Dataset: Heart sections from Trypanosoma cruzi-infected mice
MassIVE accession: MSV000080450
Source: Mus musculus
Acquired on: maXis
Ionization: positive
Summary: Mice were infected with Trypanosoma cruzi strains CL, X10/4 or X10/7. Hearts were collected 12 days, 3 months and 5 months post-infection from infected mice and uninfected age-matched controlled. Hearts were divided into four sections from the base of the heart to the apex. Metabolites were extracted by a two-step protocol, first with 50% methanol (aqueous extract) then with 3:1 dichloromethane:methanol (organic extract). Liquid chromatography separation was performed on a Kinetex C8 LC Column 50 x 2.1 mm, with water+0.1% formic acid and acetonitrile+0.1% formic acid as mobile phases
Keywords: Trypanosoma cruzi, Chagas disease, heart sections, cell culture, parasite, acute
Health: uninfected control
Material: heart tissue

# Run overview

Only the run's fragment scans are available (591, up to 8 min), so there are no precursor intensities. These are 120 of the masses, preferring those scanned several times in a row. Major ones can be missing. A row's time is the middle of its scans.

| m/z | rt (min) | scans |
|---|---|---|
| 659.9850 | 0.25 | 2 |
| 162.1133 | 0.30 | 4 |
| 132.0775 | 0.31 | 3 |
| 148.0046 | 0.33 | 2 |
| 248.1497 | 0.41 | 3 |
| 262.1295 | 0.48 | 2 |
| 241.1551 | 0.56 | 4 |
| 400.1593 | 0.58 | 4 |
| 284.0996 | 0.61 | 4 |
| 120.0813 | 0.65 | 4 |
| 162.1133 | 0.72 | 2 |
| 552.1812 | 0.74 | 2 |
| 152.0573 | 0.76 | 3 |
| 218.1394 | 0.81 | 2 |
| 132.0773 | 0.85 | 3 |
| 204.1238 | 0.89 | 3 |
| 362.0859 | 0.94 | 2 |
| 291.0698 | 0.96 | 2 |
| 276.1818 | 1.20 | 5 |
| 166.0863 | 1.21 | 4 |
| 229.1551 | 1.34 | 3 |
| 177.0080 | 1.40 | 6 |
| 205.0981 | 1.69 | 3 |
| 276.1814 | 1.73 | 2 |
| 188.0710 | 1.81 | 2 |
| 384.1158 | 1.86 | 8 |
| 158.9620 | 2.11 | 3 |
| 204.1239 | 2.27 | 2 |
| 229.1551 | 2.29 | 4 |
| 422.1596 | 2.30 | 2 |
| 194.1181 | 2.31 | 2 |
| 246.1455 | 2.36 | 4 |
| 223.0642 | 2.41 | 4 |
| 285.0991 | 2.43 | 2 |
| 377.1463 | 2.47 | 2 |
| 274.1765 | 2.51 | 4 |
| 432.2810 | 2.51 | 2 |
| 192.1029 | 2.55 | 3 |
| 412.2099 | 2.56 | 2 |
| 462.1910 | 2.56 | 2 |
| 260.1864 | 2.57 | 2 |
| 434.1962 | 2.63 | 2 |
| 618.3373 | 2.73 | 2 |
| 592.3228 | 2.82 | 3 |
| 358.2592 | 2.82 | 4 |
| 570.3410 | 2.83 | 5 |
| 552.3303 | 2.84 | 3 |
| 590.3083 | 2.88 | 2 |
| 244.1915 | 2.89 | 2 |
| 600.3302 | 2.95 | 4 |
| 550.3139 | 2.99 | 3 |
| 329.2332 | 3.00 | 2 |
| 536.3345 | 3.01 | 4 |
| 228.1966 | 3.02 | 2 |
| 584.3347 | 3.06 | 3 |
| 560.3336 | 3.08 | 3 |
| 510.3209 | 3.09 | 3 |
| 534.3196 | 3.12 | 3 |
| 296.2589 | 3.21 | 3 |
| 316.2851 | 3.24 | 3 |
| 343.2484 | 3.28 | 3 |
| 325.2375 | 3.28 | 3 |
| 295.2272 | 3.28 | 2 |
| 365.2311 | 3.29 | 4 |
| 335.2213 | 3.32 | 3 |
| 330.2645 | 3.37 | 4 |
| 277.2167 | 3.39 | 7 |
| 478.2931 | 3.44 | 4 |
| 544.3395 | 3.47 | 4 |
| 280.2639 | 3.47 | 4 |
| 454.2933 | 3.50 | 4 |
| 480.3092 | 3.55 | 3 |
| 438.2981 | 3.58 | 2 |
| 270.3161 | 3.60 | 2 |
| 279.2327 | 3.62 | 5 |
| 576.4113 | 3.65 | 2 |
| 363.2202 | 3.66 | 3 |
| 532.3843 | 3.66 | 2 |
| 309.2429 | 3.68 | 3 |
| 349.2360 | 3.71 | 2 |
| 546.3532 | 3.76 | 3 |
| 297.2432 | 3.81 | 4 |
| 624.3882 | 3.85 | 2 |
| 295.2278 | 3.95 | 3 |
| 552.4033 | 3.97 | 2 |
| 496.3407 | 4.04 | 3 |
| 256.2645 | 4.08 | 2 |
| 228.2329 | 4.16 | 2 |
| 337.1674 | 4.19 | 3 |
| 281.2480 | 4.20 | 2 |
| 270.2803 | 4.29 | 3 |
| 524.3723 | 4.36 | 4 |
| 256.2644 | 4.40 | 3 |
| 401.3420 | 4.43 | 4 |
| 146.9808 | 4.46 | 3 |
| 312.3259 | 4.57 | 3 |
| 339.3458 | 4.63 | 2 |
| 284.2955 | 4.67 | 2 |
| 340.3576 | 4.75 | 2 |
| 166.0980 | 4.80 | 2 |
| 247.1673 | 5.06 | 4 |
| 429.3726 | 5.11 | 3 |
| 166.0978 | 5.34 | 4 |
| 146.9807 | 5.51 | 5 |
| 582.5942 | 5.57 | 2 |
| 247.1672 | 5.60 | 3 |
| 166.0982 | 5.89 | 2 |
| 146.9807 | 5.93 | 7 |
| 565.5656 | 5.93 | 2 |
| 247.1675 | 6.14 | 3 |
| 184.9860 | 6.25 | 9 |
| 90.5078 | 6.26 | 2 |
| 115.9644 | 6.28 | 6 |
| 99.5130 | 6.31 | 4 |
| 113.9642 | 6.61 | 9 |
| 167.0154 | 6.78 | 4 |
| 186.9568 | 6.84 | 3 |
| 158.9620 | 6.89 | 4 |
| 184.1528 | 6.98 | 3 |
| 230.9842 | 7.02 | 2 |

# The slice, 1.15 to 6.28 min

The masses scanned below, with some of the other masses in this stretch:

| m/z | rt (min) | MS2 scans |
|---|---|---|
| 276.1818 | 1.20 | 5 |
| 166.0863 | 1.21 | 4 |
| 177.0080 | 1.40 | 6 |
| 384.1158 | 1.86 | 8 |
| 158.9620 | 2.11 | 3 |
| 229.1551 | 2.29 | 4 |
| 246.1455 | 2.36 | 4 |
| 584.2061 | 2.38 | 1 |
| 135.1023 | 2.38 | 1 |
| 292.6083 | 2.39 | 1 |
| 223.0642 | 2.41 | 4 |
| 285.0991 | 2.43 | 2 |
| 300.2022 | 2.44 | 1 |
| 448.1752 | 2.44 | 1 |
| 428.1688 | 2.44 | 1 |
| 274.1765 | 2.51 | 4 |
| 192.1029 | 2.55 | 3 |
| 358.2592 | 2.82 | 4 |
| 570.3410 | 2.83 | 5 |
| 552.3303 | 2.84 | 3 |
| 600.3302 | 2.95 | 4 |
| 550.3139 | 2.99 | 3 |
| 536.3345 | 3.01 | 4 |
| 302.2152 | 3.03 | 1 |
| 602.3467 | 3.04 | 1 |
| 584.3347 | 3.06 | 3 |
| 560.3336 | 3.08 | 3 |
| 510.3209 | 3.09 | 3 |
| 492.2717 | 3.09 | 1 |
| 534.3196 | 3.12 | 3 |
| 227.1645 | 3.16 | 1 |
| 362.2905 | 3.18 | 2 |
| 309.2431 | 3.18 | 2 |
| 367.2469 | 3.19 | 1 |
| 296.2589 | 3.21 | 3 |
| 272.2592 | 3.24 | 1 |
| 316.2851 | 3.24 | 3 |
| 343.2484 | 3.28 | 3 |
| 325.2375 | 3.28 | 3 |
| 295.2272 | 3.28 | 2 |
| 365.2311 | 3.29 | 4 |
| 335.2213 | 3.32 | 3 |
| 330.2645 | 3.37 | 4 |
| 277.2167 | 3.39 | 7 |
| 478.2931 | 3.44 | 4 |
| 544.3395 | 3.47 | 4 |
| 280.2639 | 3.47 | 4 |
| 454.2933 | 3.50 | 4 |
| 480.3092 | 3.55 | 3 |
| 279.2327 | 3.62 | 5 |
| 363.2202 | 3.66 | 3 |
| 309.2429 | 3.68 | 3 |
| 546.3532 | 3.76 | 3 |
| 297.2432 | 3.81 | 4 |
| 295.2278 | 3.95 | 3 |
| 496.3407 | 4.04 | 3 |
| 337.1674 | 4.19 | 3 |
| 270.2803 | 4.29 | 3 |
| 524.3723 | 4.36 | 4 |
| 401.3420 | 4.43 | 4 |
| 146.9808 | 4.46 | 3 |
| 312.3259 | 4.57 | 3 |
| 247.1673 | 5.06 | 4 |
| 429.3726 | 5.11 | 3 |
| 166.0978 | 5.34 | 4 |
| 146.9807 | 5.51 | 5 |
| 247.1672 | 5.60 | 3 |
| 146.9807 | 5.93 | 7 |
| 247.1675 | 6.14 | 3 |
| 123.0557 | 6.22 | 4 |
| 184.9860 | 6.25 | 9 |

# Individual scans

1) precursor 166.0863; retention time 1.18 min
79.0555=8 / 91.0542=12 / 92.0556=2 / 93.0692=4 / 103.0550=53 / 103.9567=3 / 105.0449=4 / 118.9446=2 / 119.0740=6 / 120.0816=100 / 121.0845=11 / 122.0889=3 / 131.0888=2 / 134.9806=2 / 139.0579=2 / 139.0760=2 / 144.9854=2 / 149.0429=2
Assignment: Tentative: Phenylalanine (C9H11NO2, [M+H]+), NC(Cc1ccccc1)C(=O)O, or a close isomer. Class: Organic acids and derivatives / Carboxylic acids and derivatives.
Fragment ions: 79.0555 C6H7+ (C3H5NO2 lost); 91.0542 C7H7+ (C2H5NO2 lost); 93.0692 C7H9+ (C2H3NO2 lost); 103.0550 C8H7+ (CH5NO2 lost); 120.0816 C8H10N+ (CH2O2 lost)

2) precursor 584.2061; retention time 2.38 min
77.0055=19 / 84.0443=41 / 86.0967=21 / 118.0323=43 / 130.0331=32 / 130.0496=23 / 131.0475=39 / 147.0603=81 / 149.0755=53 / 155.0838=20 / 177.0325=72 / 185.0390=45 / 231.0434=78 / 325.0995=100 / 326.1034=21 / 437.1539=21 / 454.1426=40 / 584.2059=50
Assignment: Ion formula probably C21H38N5O10S2+. Confidence 0.52.
Fragment ions: 77.0055 C2H5OS+; 84.0443 C4H6NO+; 86.0967 C5H12N+; 118.0323 C4H8NOS+; 130.0331 C5H8NOS+; 130.0496 C5H8NO3+; 131.0475 C7H5N3+•; 147.0603 C5H11N2OS+; 149.0755 C5H13N2OS+; 584.2059 C21H38N5O10S2+ precursor

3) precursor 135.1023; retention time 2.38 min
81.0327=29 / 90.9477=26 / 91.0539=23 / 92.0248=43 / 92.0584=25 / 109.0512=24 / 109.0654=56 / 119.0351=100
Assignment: Ion formula probably C6H15O3+. This scan alone may not settle the call. Much of the strong signal is not assigned to this ion.

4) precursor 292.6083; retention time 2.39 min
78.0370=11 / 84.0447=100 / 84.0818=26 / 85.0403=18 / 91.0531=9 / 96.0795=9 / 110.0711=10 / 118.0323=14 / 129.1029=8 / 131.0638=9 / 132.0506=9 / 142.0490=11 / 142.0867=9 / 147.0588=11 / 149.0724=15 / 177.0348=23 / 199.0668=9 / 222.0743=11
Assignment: Low-mass fragments fit 85.0403 C3H5N2O+, 84.0818 C5H10N+, 84.0447 C4H6NO+. Commonly read as 84.0818 (lysine or pipecolate immonium), 84.0447 (glutamate or glutamine fragment), though other structures fit.

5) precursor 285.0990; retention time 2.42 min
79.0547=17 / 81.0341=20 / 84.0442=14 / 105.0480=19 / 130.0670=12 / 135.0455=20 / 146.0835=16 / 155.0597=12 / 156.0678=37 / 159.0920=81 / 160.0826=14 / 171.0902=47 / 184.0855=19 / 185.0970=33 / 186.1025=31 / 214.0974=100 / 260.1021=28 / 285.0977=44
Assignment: Ion formula probably C14H13N4O3+. Confidence 0.55.
Fragment ions: 79.0547 C6H7+; 81.0341 C5H5O+; 84.0442 C4H6NO+; 135.0455 C8H7O2+ (C6H6N4O lost); 146.0835 C9H10N2+•; 156.0678 C10H8N2+•; 159.0920 C10H11N2+ (C4H2N2O3 lost); 186.1025 C11H12N3+ (C3HNO3 lost); 214.0974 C12H12N3O+ (C2HNO2 lost); 285.0977 C14H13N4O3+ precursor

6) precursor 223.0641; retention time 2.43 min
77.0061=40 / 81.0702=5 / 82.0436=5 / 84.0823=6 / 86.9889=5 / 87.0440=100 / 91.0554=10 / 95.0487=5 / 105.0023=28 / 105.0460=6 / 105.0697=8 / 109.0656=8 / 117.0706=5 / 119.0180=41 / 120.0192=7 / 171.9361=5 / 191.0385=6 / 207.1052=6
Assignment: Ion formula probably C8H15O5S+. Confidence 0.53.
Fragment ions: 77.0061 C2H5OS+ (C6H10O4 lost); 81.0702 C6H9+ (C2H6O5S lost); 87.0440 C4H7O2+ (C4H8O3S lost); 91.0554 C7H7+; 95.0487 C6H7O+; 105.0697 C8H9+; 109.0656 C7H9O+; 191.0385 C7H11O4S+ (CH4O lost)
Possible structures for C8H14O5S [M+H]+ (probability): 0.22 methyl 3-(3-methoxy-3-oxopropyl)sulfinylpropanoate, COC(=O)CCS(=O)CCC(=O)OC; 0.78 something else

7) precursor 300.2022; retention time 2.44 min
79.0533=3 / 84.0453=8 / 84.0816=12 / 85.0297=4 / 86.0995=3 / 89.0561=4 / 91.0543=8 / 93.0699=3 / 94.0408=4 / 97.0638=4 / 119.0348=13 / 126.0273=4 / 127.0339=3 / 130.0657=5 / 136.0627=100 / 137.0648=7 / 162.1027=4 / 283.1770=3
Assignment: Low-mass fragments fit 91.0543 C7H7+, 84.0816 C5H10N+, 84.0453 C4H6NO+.

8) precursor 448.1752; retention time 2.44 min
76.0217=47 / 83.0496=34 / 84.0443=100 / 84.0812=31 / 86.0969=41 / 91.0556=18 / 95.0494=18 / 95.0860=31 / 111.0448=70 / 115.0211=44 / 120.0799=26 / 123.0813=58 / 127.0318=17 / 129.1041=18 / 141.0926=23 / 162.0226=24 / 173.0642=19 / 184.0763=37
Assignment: Formula candidates: C18H30N3O8S+, score 0.13. Low-mass fragments fit 141.0926 C8H13O2+, 95.0860 C7H11+, 91.0556 C7H7+, 86.0969 C5H12N+, 84.0812 C5H10N+, 84.0443 C4H6NO+. Commonly read as 91.0556 (benzyl or tropylium), 86.0969 (leucine or isoleucine immonium), 84.0812 (lysine or pipecolate immonium), though other structures fit.

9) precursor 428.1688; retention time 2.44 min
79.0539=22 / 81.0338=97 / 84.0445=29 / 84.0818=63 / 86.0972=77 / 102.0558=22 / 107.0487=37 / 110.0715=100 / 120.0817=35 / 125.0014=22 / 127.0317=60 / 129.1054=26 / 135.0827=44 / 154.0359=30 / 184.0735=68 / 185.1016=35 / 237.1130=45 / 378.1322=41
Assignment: Low-mass fragments fit 120.0817 C8H10N+, 102.0558 C4H8NO2+, 86.0972 C5H12N+, 84.0818 C5H10N+, 84.0445 C4H6NO+. Commonly read as 120.0817 (phenylalanine immonium), 84.0818 (lysine or pipecolate immonium), 84.0445 (glutamate or glutamine fragment), though other structures fit.

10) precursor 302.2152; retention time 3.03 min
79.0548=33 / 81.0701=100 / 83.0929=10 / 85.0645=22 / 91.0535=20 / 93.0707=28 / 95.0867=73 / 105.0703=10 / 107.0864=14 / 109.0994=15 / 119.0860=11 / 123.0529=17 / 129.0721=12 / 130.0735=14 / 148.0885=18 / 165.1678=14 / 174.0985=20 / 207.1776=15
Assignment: Formula candidates: C16H32NO2S+, score 0.30. Low-mass fragments fit 95.0867 C7H11+, 93.0707 C7H9+, 81.0701 C6H9+, 79.0548 C6H7+.

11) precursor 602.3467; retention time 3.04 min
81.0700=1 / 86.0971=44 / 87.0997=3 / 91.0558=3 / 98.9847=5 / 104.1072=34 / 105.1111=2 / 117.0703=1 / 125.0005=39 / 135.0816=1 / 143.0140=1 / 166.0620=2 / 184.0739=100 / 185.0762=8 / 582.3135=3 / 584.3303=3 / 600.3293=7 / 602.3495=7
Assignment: Likely the lipid PC 22:4;O (C30H52NO9P, [M+H]+). Confidence 0.74.
Fragment ions: 86.0971 C5H12N+; 98.9847 H4O4P+; 104.1072 C5H14NO+; 125.0005 C2H6O4P+; 184.0739 C5H15NO4P+; 602.3495 C30H53NO9P+ precursor

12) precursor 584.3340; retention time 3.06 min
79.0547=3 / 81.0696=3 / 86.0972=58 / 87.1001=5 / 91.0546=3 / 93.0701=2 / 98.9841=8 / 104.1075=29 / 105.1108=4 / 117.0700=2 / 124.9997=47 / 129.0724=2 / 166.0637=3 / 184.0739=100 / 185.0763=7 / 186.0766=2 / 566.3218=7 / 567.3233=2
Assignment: Elutes with scan 11, and the two masses fit one molecule, C30H52NO9P, as [M+H]+ there and [M+H-H2O]+ here. From this scan alone: Tentatively the lipid LPC 22:6;O (C30H50NO8P, [M+H]+). Confidence 0.58.
Fragment ions: 86.0972 C5H12N+; 98.9841 H4O4P+; 104.1075 C5H14NO+; 124.9997 C2H6O4P+; 184.0739 C5H15NO4P+

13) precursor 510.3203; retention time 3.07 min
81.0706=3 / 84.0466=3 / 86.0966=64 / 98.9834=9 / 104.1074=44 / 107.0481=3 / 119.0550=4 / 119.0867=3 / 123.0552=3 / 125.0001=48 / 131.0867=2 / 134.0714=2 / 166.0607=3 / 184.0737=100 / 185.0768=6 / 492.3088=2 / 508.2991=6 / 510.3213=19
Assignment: Tentatively the lipid LPC 16:1;O (C24H48NO8P, [M+H]+). Confidence 0.92.
Fragment ions: 86.0966 C5H12N+; 98.9834 H4O4P+; 104.1074 C5H14NO+; 125.0001 C2H6O4P+; 184.0737 C5H15NO4P+; 510.3213 C24H49NO8P+ precursor

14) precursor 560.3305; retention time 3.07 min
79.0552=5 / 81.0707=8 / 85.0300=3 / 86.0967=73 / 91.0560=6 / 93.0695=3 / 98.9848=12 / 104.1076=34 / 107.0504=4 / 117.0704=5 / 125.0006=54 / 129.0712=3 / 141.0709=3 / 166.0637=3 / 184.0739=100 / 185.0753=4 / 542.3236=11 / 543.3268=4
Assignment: Ion C28H51NO8P+, likely [M+H]+ of C28H50NO8P; structure open. Confidence 0.96. Likely class: Glycerophospholipids.
Fragment ions: 79.0552 C6H7+; 81.0707 C6H9+; 86.0967 C5H12N+; 98.9848 H4O4P+; 104.1076 C5H14NO+; 117.0704 C9H9+; 125.0006 C2H6O4P+; 184.0739 C5H15NO4P+; 542.3236 C28H49NO7P+ (H2O lost)

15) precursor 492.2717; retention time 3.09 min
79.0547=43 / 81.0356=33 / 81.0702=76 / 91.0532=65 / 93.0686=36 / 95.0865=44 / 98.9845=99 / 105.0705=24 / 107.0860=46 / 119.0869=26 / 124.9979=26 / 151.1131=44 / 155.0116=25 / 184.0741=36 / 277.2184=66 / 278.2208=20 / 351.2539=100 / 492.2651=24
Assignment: Neutral losses: C2H8NO4P to 351.2539. Low-mass fragments fit 151.1131 C10H15O+, 119.0869 C9H11+, 107.0860 C8H11+, 105.0705 C8H9+, 95.0865 C7H11+, 81.0702 C6H9+, 79.0547 C6H7+.

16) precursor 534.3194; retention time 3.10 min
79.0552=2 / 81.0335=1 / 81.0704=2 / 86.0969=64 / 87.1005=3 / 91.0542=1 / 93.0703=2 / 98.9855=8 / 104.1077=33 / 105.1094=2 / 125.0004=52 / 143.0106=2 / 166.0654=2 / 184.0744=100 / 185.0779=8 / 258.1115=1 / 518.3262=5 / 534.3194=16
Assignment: Likely the lipid PC 18:2 (C26H48NO8P, [M+H]+). Confidence 0.71.
Fragment ions: 86.0969 C5H12N+; 98.9855 H4O4P+; 104.1077 C5H14NO+; 125.0004 C2H6O4P+; 184.0744 C5H15NO4P+; 534.3194 C26H49NO8P+ precursor

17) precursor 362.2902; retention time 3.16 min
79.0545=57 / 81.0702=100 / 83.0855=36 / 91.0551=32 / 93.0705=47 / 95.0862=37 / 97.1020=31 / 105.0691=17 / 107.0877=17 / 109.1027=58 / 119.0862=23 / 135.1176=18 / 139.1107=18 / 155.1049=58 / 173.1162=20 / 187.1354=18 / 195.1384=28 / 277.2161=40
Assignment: Likely the lipid FA 18:1;O3 methyl ester (C19H36O5, [M+NH4]+). Confidence 0.76.
Fragment ions: 79.0545 C6H7+; 81.0702 C6H9+; 83.0855 C6H11+; 91.0551 C7H7+; 93.0705 C7H9+; 95.0862 C7H11+; 97.1020 C7H13+; 105.0691 C8H9+; 109.1027 C8H13+; 119.0862 C9H11+; 135.1176 C10H15+; 187.1354 C13H17N+•; 195.1384 C12H19O2+; 277.2161 C18H29O2+

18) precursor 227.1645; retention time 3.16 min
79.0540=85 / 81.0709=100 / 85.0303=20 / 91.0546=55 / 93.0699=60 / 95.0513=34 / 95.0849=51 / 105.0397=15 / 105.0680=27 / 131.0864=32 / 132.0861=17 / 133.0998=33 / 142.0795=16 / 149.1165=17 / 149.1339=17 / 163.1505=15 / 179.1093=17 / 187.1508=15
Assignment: Ion C13H23O3+, likely [M+H]+ of C13H22O3; structure open. Confidence 0.85.
Fragment ions: 79.0540 C6H7+ (C7H16O3 lost); 81.0709 C6H9+ (C7H14O3 lost); 91.0546 C7H7+; 93.0699 C7H9+ (C6H14O3 lost); 95.0849 C7H11+ (C6H12O3 lost); 131.0864 C10H11+; 149.1339 C11H17+ (C2H6O3 lost)
Possible structures for C13H22O3 [M+H]+ (probability): 0.06 5-[(7S)-7-hydroxynon-8-enyl]oxolan-2-one, C=CC(O)CCCCCCC1CCC(=O)O1; 0.04 2-(6-hydroxy-6-methyloctyl)-2H-furan-5-one, CCC(C)(O)CCCCCC1C=CC(=O)O1; 0.04 2-(7-hydroxy-6-methyloctyl)-2H-furan-5-one, CC(O)C(C)CCCCCC1C=CC(=O)O1; 0.86 something else

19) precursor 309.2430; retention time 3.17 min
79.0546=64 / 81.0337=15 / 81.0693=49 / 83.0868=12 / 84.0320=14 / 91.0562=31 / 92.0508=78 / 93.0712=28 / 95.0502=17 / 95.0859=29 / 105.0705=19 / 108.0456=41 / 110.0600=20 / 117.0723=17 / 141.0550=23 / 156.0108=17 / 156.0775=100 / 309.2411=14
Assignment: Ion formula probably C19H33O3+. This scan alone may not settle the call.

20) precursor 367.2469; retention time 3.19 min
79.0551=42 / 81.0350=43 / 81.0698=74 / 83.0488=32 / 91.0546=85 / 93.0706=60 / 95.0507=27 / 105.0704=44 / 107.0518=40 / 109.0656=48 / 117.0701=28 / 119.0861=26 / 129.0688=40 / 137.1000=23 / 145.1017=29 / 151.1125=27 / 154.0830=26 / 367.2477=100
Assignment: Appears at about the same time as scan 17, and the two masses fit one molecule, C19H36O5, as [M+NH4]+ there and [M+Na]+ here. Tentatively the lipid FA 18:1;O3 methyl ester (C19H36O5, [M+Na]+). This ion alone may not settle the call. Confidence 0.70.
Fragment ions: 79.0551 C6H7+; 81.0350 C5H5O+; 81.0698 C6H9+; 83.0488 C5H7O+; 91.0546 C7H7+; 93.0706 C7H9+; 95.0507 C6H7O+; 105.0704 C8H9+; 109.0656 C7H9O+; 117.0701 C9H9+; 119.0861 C9H11+; 145.1017 C11H13+; 151.1125 C10H15O+; 367.2477 C19H36NaO5+ precursor

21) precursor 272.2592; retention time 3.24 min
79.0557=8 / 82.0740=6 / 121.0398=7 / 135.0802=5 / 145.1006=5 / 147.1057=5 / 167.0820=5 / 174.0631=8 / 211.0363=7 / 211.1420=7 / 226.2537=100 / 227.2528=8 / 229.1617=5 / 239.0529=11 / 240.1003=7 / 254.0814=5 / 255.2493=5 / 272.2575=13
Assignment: Ion C16H34NO2+, likely [M+H]+ of C16H33NO2; structure open. Confidence 0.77. Likely class: Carboxylic acids and derivatives.
Fragment ions: 79.0557 C6H7+; 226.2537 C15H32N+ (CH2O2 lost); 272.2575 C16H34NO2+ precursor

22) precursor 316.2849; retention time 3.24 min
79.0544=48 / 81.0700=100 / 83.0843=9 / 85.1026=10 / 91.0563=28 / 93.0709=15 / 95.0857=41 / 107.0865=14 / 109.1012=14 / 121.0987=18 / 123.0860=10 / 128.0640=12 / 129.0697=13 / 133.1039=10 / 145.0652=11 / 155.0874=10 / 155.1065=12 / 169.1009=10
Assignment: Ion formula probably C18H38NO3+. Confidence 0.84.
Fragment ions: 79.0544 C6H7+; 81.0700 C6H9+; 85.1026 C6H13+; 93.0709 C7H9+; 95.0857 C7H11+; 107.0865 C8H11+; 109.1012 C8H13+; 155.1065 C9H15O2+

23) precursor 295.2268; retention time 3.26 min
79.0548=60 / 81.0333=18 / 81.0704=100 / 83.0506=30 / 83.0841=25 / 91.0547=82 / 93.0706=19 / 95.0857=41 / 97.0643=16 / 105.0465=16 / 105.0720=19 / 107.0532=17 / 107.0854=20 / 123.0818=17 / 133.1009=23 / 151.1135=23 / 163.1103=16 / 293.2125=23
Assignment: Ion formula C18H31O3+; adduct and structure open. This scan alone may not settle the call. Confidence 0.97.
Fragment ions: 79.0548 C6H7+; 81.0333 C5H5O+; 81.0704 C6H9+; 83.0506 C5H7O+; 91.0547 C7H7+; 93.0706 C7H9+; 95.0857 C7H11+; 97.0643 C6H9O+ (C12H22O2 lost); 107.0854 C8H11+ (C10H20O3 lost); 123.0818 C8H11O+ (C10H20O2 lost); 133.1009 C10H13+ (C8H18O3 lost); 151.1135 C10H15O+ (C8H16O2 lost)

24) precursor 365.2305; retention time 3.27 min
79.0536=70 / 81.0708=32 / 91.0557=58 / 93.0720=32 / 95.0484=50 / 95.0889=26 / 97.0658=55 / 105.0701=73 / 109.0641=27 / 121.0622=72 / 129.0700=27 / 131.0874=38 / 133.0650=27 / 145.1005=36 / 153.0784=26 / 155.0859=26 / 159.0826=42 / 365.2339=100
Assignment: Ion formula C21H33O5+; adduct and structure open. This scan alone may not settle the call. Confidence 0.95.
Fragment ions: 79.0536 C6H7+; 81.0708 C6H9+; 91.0557 C7H7+; 95.0484 C6H7O+; 97.0658 C6H9O+; 105.0701 C8H9+; 109.0641 C7H9O+; 129.0700 C10H9+; 133.0650 C9H9O+; 155.0859 C12H11+; 365.2339 C21H33O5+ precursor

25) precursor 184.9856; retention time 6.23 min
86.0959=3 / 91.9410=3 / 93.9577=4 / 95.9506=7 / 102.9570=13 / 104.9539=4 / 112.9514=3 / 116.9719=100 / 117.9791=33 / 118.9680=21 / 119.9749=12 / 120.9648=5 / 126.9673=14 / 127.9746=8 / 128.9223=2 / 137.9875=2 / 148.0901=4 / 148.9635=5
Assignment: Likely inorganic or metal-containing ion. Confidence 0.80.

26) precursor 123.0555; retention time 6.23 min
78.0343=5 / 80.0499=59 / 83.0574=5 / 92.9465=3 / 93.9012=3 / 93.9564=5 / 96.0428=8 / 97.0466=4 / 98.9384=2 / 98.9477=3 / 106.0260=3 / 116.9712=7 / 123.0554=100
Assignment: Likely Nicotinamide, NC(=O)c1cccnc1 (C6H6N2O, [M+H]+). Confidence 0.88. Likely class: Pyridines and derivatives. This scan alone may not settle the call.
Fragment ions: 78.0343 C5H4N+ (CH3NO lost); 80.0499 C5H6N+ (HNCO lost); 123.0554 C6H7N2O+ precursor
Possible structures for C6H6N2O [M+H]+ (probability): 0.88 Nicotinamide, NC(=O)c1cccnc1; 0.12 something else

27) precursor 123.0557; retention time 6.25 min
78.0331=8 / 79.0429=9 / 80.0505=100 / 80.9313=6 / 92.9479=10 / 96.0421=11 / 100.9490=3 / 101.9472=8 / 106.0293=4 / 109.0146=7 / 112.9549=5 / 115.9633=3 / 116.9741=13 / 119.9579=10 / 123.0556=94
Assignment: Ion C6H7N2O+, likely [M+H]+ of C6H6N2O; structure open. Confidence 0.83.
Fragment ions: 78.0331 C5H4N+ (CH3NO lost); 80.0505 C5H6N+ (HNCO lost); 123.0556 C6H7N2O+ precursor
Possible structures for C6H6N2O [M+H]+ (probability): 0.22 Nicotinamide, NC(=O)c1cccnc1; 0.08 Isonicotinamide, NC(=O)c1ccncc1; 0.03 4H-pyrrolo[1,2-e][1,2,5]oxadiazine, C1=NOc2cccn2C1; 0.67 something else

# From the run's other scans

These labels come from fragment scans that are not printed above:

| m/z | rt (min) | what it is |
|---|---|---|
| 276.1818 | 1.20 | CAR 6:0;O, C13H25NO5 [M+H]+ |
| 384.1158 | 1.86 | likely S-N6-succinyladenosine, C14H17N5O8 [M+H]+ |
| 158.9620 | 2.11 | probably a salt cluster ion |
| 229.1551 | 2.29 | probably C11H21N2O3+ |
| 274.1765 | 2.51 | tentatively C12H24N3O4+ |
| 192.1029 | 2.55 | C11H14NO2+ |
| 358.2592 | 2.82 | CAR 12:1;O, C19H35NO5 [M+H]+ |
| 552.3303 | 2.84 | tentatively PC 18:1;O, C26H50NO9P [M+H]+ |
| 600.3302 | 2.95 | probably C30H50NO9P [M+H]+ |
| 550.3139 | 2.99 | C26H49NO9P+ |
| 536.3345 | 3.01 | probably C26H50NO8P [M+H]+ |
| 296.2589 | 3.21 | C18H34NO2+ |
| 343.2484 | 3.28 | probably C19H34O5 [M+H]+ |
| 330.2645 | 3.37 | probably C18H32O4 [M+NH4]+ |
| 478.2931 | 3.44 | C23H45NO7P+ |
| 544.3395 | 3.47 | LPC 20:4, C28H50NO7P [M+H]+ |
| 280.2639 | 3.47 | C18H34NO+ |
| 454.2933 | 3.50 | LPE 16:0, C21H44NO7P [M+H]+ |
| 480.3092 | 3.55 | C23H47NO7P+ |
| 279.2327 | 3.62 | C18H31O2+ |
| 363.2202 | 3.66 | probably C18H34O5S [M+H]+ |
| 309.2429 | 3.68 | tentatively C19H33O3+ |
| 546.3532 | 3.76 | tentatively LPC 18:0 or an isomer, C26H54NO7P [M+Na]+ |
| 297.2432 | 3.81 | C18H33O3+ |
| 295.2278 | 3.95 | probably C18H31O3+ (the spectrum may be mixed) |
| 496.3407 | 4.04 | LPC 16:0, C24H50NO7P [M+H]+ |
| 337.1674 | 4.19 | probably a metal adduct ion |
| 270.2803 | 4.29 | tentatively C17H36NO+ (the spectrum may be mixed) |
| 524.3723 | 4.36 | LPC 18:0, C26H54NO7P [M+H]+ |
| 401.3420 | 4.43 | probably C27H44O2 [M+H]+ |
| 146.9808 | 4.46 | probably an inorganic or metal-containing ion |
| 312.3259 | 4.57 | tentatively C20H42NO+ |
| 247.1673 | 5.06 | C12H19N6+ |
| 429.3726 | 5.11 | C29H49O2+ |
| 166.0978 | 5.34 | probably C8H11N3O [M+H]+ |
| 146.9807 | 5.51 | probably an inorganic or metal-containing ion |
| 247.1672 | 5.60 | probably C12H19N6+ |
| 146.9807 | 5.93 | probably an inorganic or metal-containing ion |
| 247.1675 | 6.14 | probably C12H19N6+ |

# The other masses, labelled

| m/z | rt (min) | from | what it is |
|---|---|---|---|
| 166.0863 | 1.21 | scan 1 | tentatively Phenylalanine or an isomer, C9H11NO2 [M+H]+ |
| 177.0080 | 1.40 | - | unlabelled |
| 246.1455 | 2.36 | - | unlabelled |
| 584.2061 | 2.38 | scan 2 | tentatively C21H38N5O10S2+ |
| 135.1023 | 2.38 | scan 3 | tentatively C6H15O3+ (the spectrum may be mixed) |
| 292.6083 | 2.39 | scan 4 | unlabelled |
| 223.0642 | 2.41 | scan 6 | tentatively C8H15O5S+ |
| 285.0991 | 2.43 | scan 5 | tentatively C14H13N4O3+ |
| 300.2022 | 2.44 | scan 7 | unlabelled |
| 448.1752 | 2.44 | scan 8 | unlabelled |
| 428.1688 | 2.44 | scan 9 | unlabelled |
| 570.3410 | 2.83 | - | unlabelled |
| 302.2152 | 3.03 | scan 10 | unlabelled |
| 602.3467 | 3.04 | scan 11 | likely PC 22:4;O, C30H52NO9P [M+H]+ |
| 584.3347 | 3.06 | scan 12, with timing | tentatively LPC 22:6;O, C30H50NO8P [M+H]+, though it may just be [M+H-H2O]+ of the molecule that gives 602.3467 (likely PC 22:4;O) |
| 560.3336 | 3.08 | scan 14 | probably C28H50NO8P [M+H]+ |
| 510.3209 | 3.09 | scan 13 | tentatively LPC 16:1;O, C24H48NO8P [M+H]+ |
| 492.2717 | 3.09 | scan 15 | unlabelled |
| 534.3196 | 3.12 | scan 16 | likely PC 18:2, C26H48NO8P [M+H]+ |
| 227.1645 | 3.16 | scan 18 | probably C13H22O3 [M+H]+ |
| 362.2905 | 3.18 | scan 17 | likely FA 18:1;O3 methyl ester, C19H36O5 [M+NH4]+ |
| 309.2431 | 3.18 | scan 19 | tentatively C19H33O3+ |
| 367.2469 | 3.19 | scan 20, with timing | probably [M+Na]+ of the molecule that gives 362.2905 (likely FA 18:1;O3 methyl ester) |
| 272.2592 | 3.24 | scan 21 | probably C16H33NO2 [M+H]+ |
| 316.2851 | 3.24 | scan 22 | tentatively C18H38NO3+ |
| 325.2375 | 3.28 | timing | probably [M+H-H2O]+ of the molecule that gives 343.2484 (C19H34O5) |
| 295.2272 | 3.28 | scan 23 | probably C18H31O3+ |
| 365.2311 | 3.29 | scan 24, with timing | probably C21H33O5+, though it may just be [M+Na]+ of the molecule that gives 343.2484 (C19H34O5) |
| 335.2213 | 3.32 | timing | probably [M+Na]+ of the molecule that gives 330.2645 (C18H32O4) |
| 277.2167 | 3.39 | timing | probably [M+H-2H2O]+ of the molecule that gives 330.2645 (C18H32O4) |
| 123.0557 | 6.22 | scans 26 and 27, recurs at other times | likely Nicotinamide, C6H6N2O [M+H]+ (perhaps background, or a peak's tail) |
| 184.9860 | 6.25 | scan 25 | probably an inorganic or metal-containing ion |

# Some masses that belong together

- At 3.18 min, 2 masses probably come from one molecule, likely FA 18:1;O3 methyl ester (C19H36O5): 362.2905 [M+NH4]+ and 367.2469 [M+Na]+.
- At 3.28 min, 2 masses probably come from one molecule, C19H34O5: 343.2484 [M+H]+ and 325.2375 [M+H-H2O]+.
- At 3.37 min, 3 masses probably come from one molecule, C18H32O4: 330.2645 [M+NH4]+, 335.2213 [M+Na]+ and 277.2167 [M+H-2H2O]+.